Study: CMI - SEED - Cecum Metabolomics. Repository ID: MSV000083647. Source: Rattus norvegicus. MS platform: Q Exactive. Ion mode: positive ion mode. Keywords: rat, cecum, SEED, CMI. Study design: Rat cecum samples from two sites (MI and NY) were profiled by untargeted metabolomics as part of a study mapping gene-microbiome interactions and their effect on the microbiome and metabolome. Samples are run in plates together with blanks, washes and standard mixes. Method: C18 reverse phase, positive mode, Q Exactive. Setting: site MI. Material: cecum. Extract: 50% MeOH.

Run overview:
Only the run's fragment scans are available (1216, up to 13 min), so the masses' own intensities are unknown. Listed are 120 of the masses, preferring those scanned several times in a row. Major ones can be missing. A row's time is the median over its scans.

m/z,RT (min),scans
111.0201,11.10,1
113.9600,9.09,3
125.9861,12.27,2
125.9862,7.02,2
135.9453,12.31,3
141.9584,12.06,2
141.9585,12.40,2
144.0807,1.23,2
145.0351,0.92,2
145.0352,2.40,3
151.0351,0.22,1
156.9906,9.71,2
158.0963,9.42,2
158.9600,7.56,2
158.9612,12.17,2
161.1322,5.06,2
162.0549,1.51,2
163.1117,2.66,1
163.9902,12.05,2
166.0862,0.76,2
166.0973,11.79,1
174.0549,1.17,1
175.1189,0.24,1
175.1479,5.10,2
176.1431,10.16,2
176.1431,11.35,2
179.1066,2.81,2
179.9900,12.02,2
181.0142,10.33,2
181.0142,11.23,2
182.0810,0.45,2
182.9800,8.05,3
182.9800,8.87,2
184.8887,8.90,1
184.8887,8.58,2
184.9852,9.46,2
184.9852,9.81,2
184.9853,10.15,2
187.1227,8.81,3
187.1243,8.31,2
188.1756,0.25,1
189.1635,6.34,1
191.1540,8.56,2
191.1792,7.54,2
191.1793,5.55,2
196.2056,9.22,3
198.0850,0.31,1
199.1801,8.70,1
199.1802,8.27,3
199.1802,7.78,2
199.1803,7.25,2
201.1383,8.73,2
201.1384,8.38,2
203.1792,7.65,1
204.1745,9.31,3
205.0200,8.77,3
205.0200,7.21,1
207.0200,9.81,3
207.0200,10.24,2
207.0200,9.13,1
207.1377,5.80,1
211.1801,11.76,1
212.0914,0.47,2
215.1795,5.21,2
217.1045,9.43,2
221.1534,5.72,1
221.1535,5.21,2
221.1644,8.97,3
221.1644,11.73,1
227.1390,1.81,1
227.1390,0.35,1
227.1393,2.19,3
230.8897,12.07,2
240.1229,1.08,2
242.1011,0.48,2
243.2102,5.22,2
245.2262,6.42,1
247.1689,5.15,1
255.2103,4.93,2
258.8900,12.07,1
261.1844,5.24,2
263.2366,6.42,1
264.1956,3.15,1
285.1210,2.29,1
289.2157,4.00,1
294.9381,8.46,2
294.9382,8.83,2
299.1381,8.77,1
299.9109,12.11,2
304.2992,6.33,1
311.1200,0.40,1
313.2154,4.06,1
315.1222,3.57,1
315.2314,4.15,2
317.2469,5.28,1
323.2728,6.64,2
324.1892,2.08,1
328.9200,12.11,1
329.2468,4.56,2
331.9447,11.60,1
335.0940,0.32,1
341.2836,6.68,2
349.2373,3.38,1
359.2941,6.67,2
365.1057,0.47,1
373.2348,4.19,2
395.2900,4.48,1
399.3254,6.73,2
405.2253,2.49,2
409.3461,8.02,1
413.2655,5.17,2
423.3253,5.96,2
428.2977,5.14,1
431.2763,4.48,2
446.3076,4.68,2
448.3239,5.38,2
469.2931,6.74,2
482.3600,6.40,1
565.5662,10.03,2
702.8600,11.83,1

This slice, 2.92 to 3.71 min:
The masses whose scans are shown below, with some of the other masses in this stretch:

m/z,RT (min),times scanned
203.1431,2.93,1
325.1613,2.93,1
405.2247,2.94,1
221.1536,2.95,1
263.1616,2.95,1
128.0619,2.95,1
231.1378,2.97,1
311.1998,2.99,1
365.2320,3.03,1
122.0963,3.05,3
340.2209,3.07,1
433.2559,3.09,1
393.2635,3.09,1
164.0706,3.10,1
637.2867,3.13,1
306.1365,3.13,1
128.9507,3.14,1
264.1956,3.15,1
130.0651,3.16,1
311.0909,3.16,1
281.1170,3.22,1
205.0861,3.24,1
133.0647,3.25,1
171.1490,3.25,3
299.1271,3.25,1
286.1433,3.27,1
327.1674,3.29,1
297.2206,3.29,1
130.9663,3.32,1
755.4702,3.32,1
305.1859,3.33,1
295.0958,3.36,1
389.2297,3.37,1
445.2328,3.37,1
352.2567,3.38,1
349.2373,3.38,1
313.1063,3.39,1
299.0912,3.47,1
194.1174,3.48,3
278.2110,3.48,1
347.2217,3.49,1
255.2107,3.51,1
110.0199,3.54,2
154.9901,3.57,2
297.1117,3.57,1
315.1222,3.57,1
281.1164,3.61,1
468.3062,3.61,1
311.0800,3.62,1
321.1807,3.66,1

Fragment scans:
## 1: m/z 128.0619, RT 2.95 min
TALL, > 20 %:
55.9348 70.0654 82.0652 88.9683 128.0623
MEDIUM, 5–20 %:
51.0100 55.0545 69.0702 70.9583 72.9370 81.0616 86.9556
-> Likely inorganic or metal-containing ion. This scan alone may not settle the call.

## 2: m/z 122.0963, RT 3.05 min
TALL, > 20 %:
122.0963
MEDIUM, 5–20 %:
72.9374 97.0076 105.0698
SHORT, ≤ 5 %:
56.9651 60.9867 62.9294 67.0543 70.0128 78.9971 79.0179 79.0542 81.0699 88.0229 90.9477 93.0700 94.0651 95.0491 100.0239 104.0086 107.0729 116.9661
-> Ion formula C8H12N+; adduct and structure open. This scan alone may not settle the call.

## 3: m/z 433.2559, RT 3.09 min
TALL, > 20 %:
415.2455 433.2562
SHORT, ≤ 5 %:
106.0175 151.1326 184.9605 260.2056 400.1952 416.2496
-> Ion formula probably C23H38NaO6+.
Assigned peaks:
415.2455 C23H36NaO5+
433.2562 C23H38NaO6+ precursor

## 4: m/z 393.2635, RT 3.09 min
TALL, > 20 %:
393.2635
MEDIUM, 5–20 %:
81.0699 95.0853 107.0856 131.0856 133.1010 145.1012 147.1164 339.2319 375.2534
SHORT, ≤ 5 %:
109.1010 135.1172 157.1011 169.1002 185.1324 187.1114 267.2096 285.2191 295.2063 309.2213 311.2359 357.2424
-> Ion formula probably C23H37O5+.
Assigned peaks:
81.0699 C6H9+
95.0853 C7H11+
107.0856 C8H11+
109.1010 C8H13+
131.0856 C10H11+
133.1010 C10H13+
135.1172 C10H15+
145.1012 C11H13+
147.1164 C11H15+
157.1011 C12H13+
169.1002 C13H13+
185.1324 C14H17+
187.1114 C13H15O+
267.2096 C20H27+
295.2063 C21H27O+
309.2213 C22H29O+
311.2359 C22H31O+
339.2319 C23H31O2+
357.2424 C23H33O3+
375.2534 C23H35O4+
393.2635 C23H37O5+ precursor

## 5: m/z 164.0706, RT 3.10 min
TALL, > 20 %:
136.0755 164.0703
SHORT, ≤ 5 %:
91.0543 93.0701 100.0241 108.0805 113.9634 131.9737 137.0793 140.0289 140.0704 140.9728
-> Ion formula C9H10NO2+; adduct and structure open. This scan alone may not settle the call.
Ranked candidates for C9H11NO3 [M+H-H2O]+:
Tyrosine, NC(Cc1ccc(O)cc1)C(=O)O: 0.25
not listed: 0.75
Assigned peaks:
136.0755 C8H10NO+
164.0703 C9H10NO2+ precursor

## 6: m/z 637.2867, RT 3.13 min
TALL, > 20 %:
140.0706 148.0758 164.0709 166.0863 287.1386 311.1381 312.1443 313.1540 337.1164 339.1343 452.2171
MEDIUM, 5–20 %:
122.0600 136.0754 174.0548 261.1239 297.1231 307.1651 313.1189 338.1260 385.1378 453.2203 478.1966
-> Ion formula probably C33H41N4O9+. This scan alone may not settle the call.
Assigned peaks:
122.0600 C7H8NO+
136.0754 C8H10NO+
140.0706 C7H10NO2+
148.0758 C9H10NO+
164.0709 C9H10NO2+
166.0863 C9H12NO2+
174.0548 C10H8NO2+
261.1239 C14H17N2O3+
287.1386 C16H19N2O3+
297.1231 C17H17N2O3+
307.1651 C16H23N2O4+
311.1381 C18H19N2O3+
313.1189 C17H17N2O4+
313.1540 C18H21N2O3+
337.1164 C16H19NO7+•
338.1260 C19H18N2O4+•
339.1343 C19H19N2O4+
385.1378 C20H21N2O6+
452.2171 C25H30N3O5+
478.1966 C26H28N3O6+

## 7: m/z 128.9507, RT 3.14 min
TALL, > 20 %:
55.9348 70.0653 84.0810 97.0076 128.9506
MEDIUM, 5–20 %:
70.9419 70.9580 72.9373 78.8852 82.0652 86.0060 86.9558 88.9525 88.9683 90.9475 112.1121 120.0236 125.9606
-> Likely inorganic or metal-containing ion.

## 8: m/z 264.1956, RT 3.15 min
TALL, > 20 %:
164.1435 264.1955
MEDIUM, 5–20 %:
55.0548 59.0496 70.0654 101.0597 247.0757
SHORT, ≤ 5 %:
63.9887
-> Ion formula probably C16H26NO2+.
Assigned peaks:
55.0548 C4H7+
59.0496 C3H7O+
70.0654 C4H8N+
101.0597 C5H9O2+
164.1435 C11H18N+
264.1955 C16H26NO2+ precursor

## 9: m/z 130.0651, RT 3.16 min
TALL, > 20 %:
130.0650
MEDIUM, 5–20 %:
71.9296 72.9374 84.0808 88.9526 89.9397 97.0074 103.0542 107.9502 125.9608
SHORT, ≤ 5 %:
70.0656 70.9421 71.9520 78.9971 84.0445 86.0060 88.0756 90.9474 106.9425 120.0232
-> Ion formula probably C9H8N+. This scan alone may not settle the call.

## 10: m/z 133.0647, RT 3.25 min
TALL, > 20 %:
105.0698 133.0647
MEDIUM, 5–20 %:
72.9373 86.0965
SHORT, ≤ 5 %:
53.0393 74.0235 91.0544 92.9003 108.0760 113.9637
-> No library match. No confident formula. Losses from the precursor: CO to 105.0698, C2H2O to 91.0544. Small ions: 105.0698 C8H9+, 91.0544 C7H7+, 86.0965 C5H12N+. Commonly read as 86.0965 (leucine or isoleucine immonium), though other structures fit.

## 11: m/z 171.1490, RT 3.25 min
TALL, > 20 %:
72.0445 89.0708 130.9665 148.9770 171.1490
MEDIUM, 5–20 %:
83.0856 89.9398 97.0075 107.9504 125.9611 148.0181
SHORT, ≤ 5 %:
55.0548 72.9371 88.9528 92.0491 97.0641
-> Ion formula probably C9H19N2O+.

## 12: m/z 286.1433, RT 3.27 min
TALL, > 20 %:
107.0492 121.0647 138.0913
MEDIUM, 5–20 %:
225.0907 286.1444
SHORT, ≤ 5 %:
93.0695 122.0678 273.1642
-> [M+H]+ of C17H19NO3, probably 3-(4-hydroxyphenyl)-N-[2-(4-hydroxyphenyl)ethyl]propanamide, O=C(CCc1ccc(O)cc1)NCCc1ccc(O)cc1. Likely class: Phenols.
Ranked candidates for C17H19NO3 [M+H]+:
3-(4-hydroxyphenyl)-N-[2-(4-hydroxyphenyl)ethyl]propanamide, O=C(CCc1ccc(O)cc1)NCCc1ccc(O)cc1: 0.72
not listed: 0.28
Assigned peaks:
107.0492 C7H7O+ hydroxybenzyl
121.0647 C8H9O+
138.0913 C8H12NO+
225.0907 C15H13O2+
286.1444 C17H20NO3+ precursor

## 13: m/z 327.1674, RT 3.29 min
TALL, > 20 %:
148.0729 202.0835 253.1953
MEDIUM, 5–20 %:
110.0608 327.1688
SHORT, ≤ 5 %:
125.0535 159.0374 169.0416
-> Ion formula probably C17H24N2NaO3+.
Assigned peaks:
110.0608 C6H8NO+
148.0729 C7H11NNaO+
202.0835 C10H13NNaO2+
327.1688 C17H24N2NaO3+ precursor

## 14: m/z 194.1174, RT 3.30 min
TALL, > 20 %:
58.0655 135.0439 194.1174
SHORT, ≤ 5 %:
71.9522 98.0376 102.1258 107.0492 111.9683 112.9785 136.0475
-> Tentatively (4-carboxyphenyl)methyl-trimethylazanium, C[N+](C)(C)Cc1ccc(C(=O)O)cc1 (C11H16NO2, [M]+).
Ranked candidates for C11H16NO2 [M]+:
(4-carboxyphenyl)methyl-trimethylazanium, C[N+](C)(C)Cc1ccc(C(=O)O)cc1: 0.58
(3-carboxyphenyl)methyl-trimethylazanium, C[N+](C)(C)Cc1cccc(C(=O)O)c1: 0.06
not listed: 0.36
Assigned peaks:
58.0655 C3H8N+
107.0492 C7H7O+
135.0439 C8H7O2+
194.1174 C11H16NO2+ precursor

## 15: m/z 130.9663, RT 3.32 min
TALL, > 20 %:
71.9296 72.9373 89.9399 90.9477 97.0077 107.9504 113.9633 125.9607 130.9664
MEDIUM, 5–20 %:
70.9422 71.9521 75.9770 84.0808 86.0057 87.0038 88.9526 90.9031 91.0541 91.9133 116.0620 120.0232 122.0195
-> Likely inorganic or metal-containing ion.

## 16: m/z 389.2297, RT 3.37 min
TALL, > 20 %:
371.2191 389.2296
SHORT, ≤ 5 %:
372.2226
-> Tentatively Arbaprostil, CCCCCC(C)(O)C=CC1C(O)CC(=O)C1CC=CCCCC(=O)O (C21H34O5, [M+Na]+). Likely class: Fatty Acyls.
Ranked candidates for C21H34O5 [M+Na]+:
Arbaprostil, CCCCCC(C)(O)C=CC1C(O)CC(=O)C1CC=CCCCC(=O)O: 0.65
Prostaglandin E2 methyl ester, CCCCCC(O)C=CC1C(O)CC(=O)C1CC=CCCCC(=O)OC: 0.04
CCCCCC(O)C=CC1C(CCCCCCC(=O)O)=C(C=O)CC1O: 0.03
not listed: 0.28
Assigned peaks:
371.2191 C21H32NaO4+
389.2296 C21H34NaO5+ precursor

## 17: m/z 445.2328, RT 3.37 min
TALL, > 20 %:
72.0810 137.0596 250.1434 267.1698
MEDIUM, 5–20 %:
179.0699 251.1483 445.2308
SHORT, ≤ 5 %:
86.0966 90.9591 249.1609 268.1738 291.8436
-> Tentatively JBIR-94, COc1cc(CCC(=O)NCCCCNC(=O)CCc2ccc(O)c(OC)c2)ccc1O (C24H32N2O6, [M+H]+). Likely class: Phenols.
Ranked candidates for C24H32N2O6 [M+H]+:
JBIR-94, COc1cc(CCC(=O)NCCCCNC(=O)CCc2ccc(O)c(OC)c2)ccc1O: 0.70
not listed: 0.30
Assigned peaks:
72.0810 C4H10N+
137.0596 C8H9O2+
179.0699 C10H11O3+
250.1434 C14H20NO3+
267.1698 C14H23N2O3+
445.2308 C24H33N2O6+ precursor

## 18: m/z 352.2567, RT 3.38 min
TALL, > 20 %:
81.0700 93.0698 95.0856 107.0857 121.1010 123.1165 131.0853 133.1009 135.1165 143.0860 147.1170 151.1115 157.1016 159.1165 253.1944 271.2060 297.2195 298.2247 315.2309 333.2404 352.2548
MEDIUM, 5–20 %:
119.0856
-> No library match. No confident formula. Small ions: 151.1115 C10H15O+, 147.1170 C11H15+, 143.0860 C11H11+, 135.1165 C10H15+, 133.1009 C10H13+, 131.0853 C10H11+, 123.1165 C9H15+, 121.1010 C9H13+, 119.0856 C9H11+, 107.0857 C8H11+, 95.0856 C7H11+, 93.0698 C7H9+, 81.0700 C6H9+.

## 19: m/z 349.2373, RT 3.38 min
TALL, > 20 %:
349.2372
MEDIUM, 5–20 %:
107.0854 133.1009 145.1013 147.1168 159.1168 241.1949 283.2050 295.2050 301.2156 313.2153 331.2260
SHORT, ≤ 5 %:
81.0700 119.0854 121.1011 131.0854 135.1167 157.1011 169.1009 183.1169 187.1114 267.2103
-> Tentatively Alfadolone, CC12CC(=O)C3C(CCC4CC(O)CCC43C)C1CCC2C(=O)CO (C21H32O4, [M+H]+). Likely class: Steroids and steroid derivatives.
Ranked candidates for C21H32O4 [M+H]+:
Alfadolone, CC12CC(=O)C3C(CCC4CC(O)CCC43C)C1CCC2C(=O)CO: 0.61
CC(=O)C1(O)CCC2C3CCC4CC(O)CCC4(C)C3C(=O)CC21C: 0.07
CC12CCCCC1CCC1C2C2CC3(C(O)O2)C(C(=O)CO)CCC13: 0.05
CC12CCC(O)CC1CCC1C2C(=O)CC2(C)C1CCC(=O)C2(C)O: 0.04
not listed: 0.23
Assigned peaks:
81.0700 C6H9+
107.0854 C8H11+
119.0854 C9H11+
121.1011 C9H13+
131.0854 C10H11+
133.1009 C10H13+
135.1167 C10H15+
145.1013 C11H13+
147.1168 C11H15+
157.1011 C12H13+
159.1168 C12H15+
169.1009 C13H13+
183.1169 C14H15+
187.1114 C13H15O+
241.1949 C18H25+
267.2103 C20H27+
283.2050 C20H27O+
295.2050 C21H27O+
301.2156 C20H29O2+
313.2153 C21H29O2+
331.2260 C21H31O3+
349.2372 C21H33O4+ precursor

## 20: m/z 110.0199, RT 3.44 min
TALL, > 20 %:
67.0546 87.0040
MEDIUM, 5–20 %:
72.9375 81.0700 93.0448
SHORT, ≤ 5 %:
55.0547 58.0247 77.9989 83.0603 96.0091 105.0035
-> Likely inorganic or metal-containing ion. This scan alone may not settle the call.

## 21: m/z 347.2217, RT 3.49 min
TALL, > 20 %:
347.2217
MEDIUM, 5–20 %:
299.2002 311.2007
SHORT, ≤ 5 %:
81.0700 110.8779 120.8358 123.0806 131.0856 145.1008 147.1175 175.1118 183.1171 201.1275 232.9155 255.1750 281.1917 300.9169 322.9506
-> C21H31O4+; most likely C21H30O4 as [M+H]+. No structure assigned. Likely class: Steroids and steroid derivatives.
Ranked candidates for C21H30O4 [M+H]+:
21-hydroxy-5beta-pregnane-3,11,20-trione, CC12CC(=O)C3C(CCC4CC(=O)CCC43C)C1CCC2C(=O)CO: 0.21
19-Hydroxydeoxycorticosterone, CC12CCC3C(CCC4=CC(=O)CCC43CO)C1CCC2C(=O)CO: 0.08
CC12CCC(=O)C=C1CCC1C2CCC23COC(O)(CO)C2CCC13: 0.05
not listed: 0.66
Assigned peaks:
81.0700 C6H9+
123.0806 C8H11O+
131.0856 C10H11+
145.1008 C11H13+
147.1175 C11H15+
175.1118 C12H15O+
183.1171 C14H15+
201.1275 C14H17O+
255.1750 C18H23O+
299.2002 C20H27O2+
311.2007 C21H27O2+
347.2217 C21H31O4+ precursor

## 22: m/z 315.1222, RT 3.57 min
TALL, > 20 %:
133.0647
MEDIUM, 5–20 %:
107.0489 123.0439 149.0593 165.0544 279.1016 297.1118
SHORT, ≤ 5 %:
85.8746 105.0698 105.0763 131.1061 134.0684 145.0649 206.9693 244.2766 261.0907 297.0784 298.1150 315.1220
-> C18H19O5+; most likely C18H18O5 as [M+H]+. No structure assigned. Likely class: Furanoid lignans.
Ranked candidates for C18H18O5 [M+H]+:
5-Hydroxyenterolactone, O=C1OCC(Cc2cccc(O)c2)C1Cc1cc(O)cc(O)c1: 0.26
4'-Hydroxyenterolactone, O=C1OCC(Cc2ccc(O)c(O)c2)C1Cc1cccc(O)c1: 0.10
4-Hydroxyenterolactone, O=C1OCC(Cc2cccc(O)c2)C1Cc1ccc(O)c(O)c1: 0.08
6'-Hydroxyenterolactone, O=C1OCC(Cc2cc(O)ccc2O)C1Cc1cccc(O)c1: 0.04
6-Hydroxyenterolactone, O=C1OCC(Cc2cccc(O)c2)C1Cc1cc(O)ccc1O: 0.04
not listed: 0.48
Assigned peaks:
105.0698 C8H9+
107.0489 C7H7O+
123.0439 C7H7O2+
133.0647 C9H9O+
149.0593 C9H9O2+
165.0544 C9H9O3+
279.1016 C18H15O3+
297.1118 C18H17O4+
315.1220 C18H19O5+ precursor

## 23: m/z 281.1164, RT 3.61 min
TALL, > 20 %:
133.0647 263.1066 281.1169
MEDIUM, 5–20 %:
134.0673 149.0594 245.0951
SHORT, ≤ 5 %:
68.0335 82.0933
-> Ion formula C18H17O3+; adduct and structure open. Likely class: Furanoid lignans.
Assigned peaks:
133.0647 C9H9O+
149.0594 C9H9O2+
245.0951 C18H13O+
263.1066 C18H15O2+
281.1169 C18H17O3+ precursor

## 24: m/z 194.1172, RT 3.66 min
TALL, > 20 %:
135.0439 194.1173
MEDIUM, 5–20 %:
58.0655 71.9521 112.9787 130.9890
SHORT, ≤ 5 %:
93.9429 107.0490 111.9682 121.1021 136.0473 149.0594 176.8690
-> C11H16NO2+; most likely C11H16NO2 as [M]+. No structure assigned.
Ranked candidates for C11H16NO2 [M]+:
(4-carboxyphenyl)methyl-trimethylazanium, C[N+](C)(C)Cc1ccc(C(=O)O)cc1: 0.48
(3-carboxyphenyl)methyl-trimethylazanium, C[N+](C)(C)Cc1cccc(C(=O)O)c1: 0.03
not listed: 0.49
Assigned peaks:
58.0655 C3H8N+
135.0439 C8H7O2+
194.1173 C11H16NO2+ precursor

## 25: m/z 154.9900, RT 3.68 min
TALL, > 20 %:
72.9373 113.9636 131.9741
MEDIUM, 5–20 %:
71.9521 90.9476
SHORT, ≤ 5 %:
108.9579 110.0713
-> Likely inorganic or metal-containing ion.

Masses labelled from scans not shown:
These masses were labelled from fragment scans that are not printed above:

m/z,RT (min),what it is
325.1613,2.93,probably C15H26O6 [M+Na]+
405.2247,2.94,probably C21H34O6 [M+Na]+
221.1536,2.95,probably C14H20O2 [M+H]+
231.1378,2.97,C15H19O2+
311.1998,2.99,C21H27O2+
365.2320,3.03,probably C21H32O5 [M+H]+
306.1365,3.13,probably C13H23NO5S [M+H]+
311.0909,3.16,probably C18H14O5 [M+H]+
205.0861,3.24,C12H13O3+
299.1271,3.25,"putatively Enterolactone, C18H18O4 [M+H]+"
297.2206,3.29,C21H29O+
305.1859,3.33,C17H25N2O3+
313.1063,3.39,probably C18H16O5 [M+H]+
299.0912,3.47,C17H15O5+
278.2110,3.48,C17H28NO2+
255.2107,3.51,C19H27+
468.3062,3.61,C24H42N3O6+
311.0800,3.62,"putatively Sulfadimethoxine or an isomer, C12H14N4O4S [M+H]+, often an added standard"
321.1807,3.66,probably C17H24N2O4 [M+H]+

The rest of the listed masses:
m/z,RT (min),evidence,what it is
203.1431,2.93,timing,probably [M+H-H2O]+ of the molecule that gives 221.1536 (C14H20O2)
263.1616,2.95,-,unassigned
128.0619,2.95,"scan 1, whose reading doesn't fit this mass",unassigned
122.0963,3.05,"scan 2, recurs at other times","probably C8H12N+ (perhaps background, or a peak's tail)"
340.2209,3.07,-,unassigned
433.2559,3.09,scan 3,tentatively C23H38NaO6+
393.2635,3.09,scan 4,tentatively C23H37O5+
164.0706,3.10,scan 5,probably C9H10NO2+
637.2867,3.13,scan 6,tentatively C33H41N4O9+
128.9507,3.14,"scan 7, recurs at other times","probably an inorganic or metal-containing ion (perhaps background, or a peak's tail)"
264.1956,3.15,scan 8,tentatively C16H26NO2+
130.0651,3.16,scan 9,tentatively C9H8N+
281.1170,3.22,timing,probably [M+H-H2O]+ of the molecule that gives 299.1271 (putatively Enterolactone)
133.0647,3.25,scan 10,unassigned
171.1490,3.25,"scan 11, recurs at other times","tentatively C9H19N2O+ (perhaps background, or a peak's tail)"
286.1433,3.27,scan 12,"likely 3-(4-hydroxyphenyl)-N-[2-(4-hydroxyphenyl)ethyl]propanamide, C17H19NO3 [M+H]+"
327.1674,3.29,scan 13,tentatively C17H24N2NaO3+
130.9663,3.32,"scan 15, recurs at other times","probably an inorganic or metal-containing ion (perhaps background, or a peak's tail)"
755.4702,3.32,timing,probably [2M+Na]+ of the molecule that gives 389.2297 (tentatively Arbaprostil)
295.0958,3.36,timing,probably [M+H-H2O]+ of the molecule that gives 313.1063 (C18H16O5)
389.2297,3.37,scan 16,"tentatively Arbaprostil, C21H34O5 [M+Na]+"
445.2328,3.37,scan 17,"tentatively JBIR-94, C24H32N2O6 [M+H]+"
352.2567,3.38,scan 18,unassigned
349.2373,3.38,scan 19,"tentatively Alfadolone, C21H32O4 [M+H]+"
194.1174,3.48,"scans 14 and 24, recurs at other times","tentatively (4-carboxyphenyl)methyl-trimethylazanium, C11H16NO2 [M]+, usually a lab contaminant (perhaps background, or a peak's tail)"
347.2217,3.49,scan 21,probably C21H30O4 [M+H]+
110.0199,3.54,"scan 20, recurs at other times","probably an inorganic or metal-containing ion (perhaps background, or a peak's tail)"
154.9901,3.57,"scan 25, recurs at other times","probably an inorganic or metal-containing ion (perhaps background, or a peak's tail)"
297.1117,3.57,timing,probably [M+H-H2O]+ of the molecule that gives 315.1222 (C18H18O5)
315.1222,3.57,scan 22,probably C18H18O5 [M+H]+
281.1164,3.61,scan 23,C18H17O3+

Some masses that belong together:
- At 2.95 min, 2 masses probably come from one molecule, C14H20O2: 221.1536 [M+H]+ and 203.1431 [M+H-H2O]+.
- At 3.25 min, 2 masses probably come from one molecule, putatively Enterolactone (C18H18O4): 299.1271 [M+H]+ and 281.1170 [M+H-H2O]+.
- At 3.37 min, 2 masses probably come from one molecule, tentatively Arbaprostil (C21H34O5): 389.2297 [M+Na]+ and 755.4702 [2M+Na]+.
- At 3.39 min, 2 masses probably come from one molecule, C18H16O5: 313.1063 [M+H]+ and 295.0958 [M+H-H2O]+.
- At 3.57 min, 2 masses probably come from one molecule, C18H18O5: 315.1222 [M+H]+ and 297.1117 [M+H-H2O]+.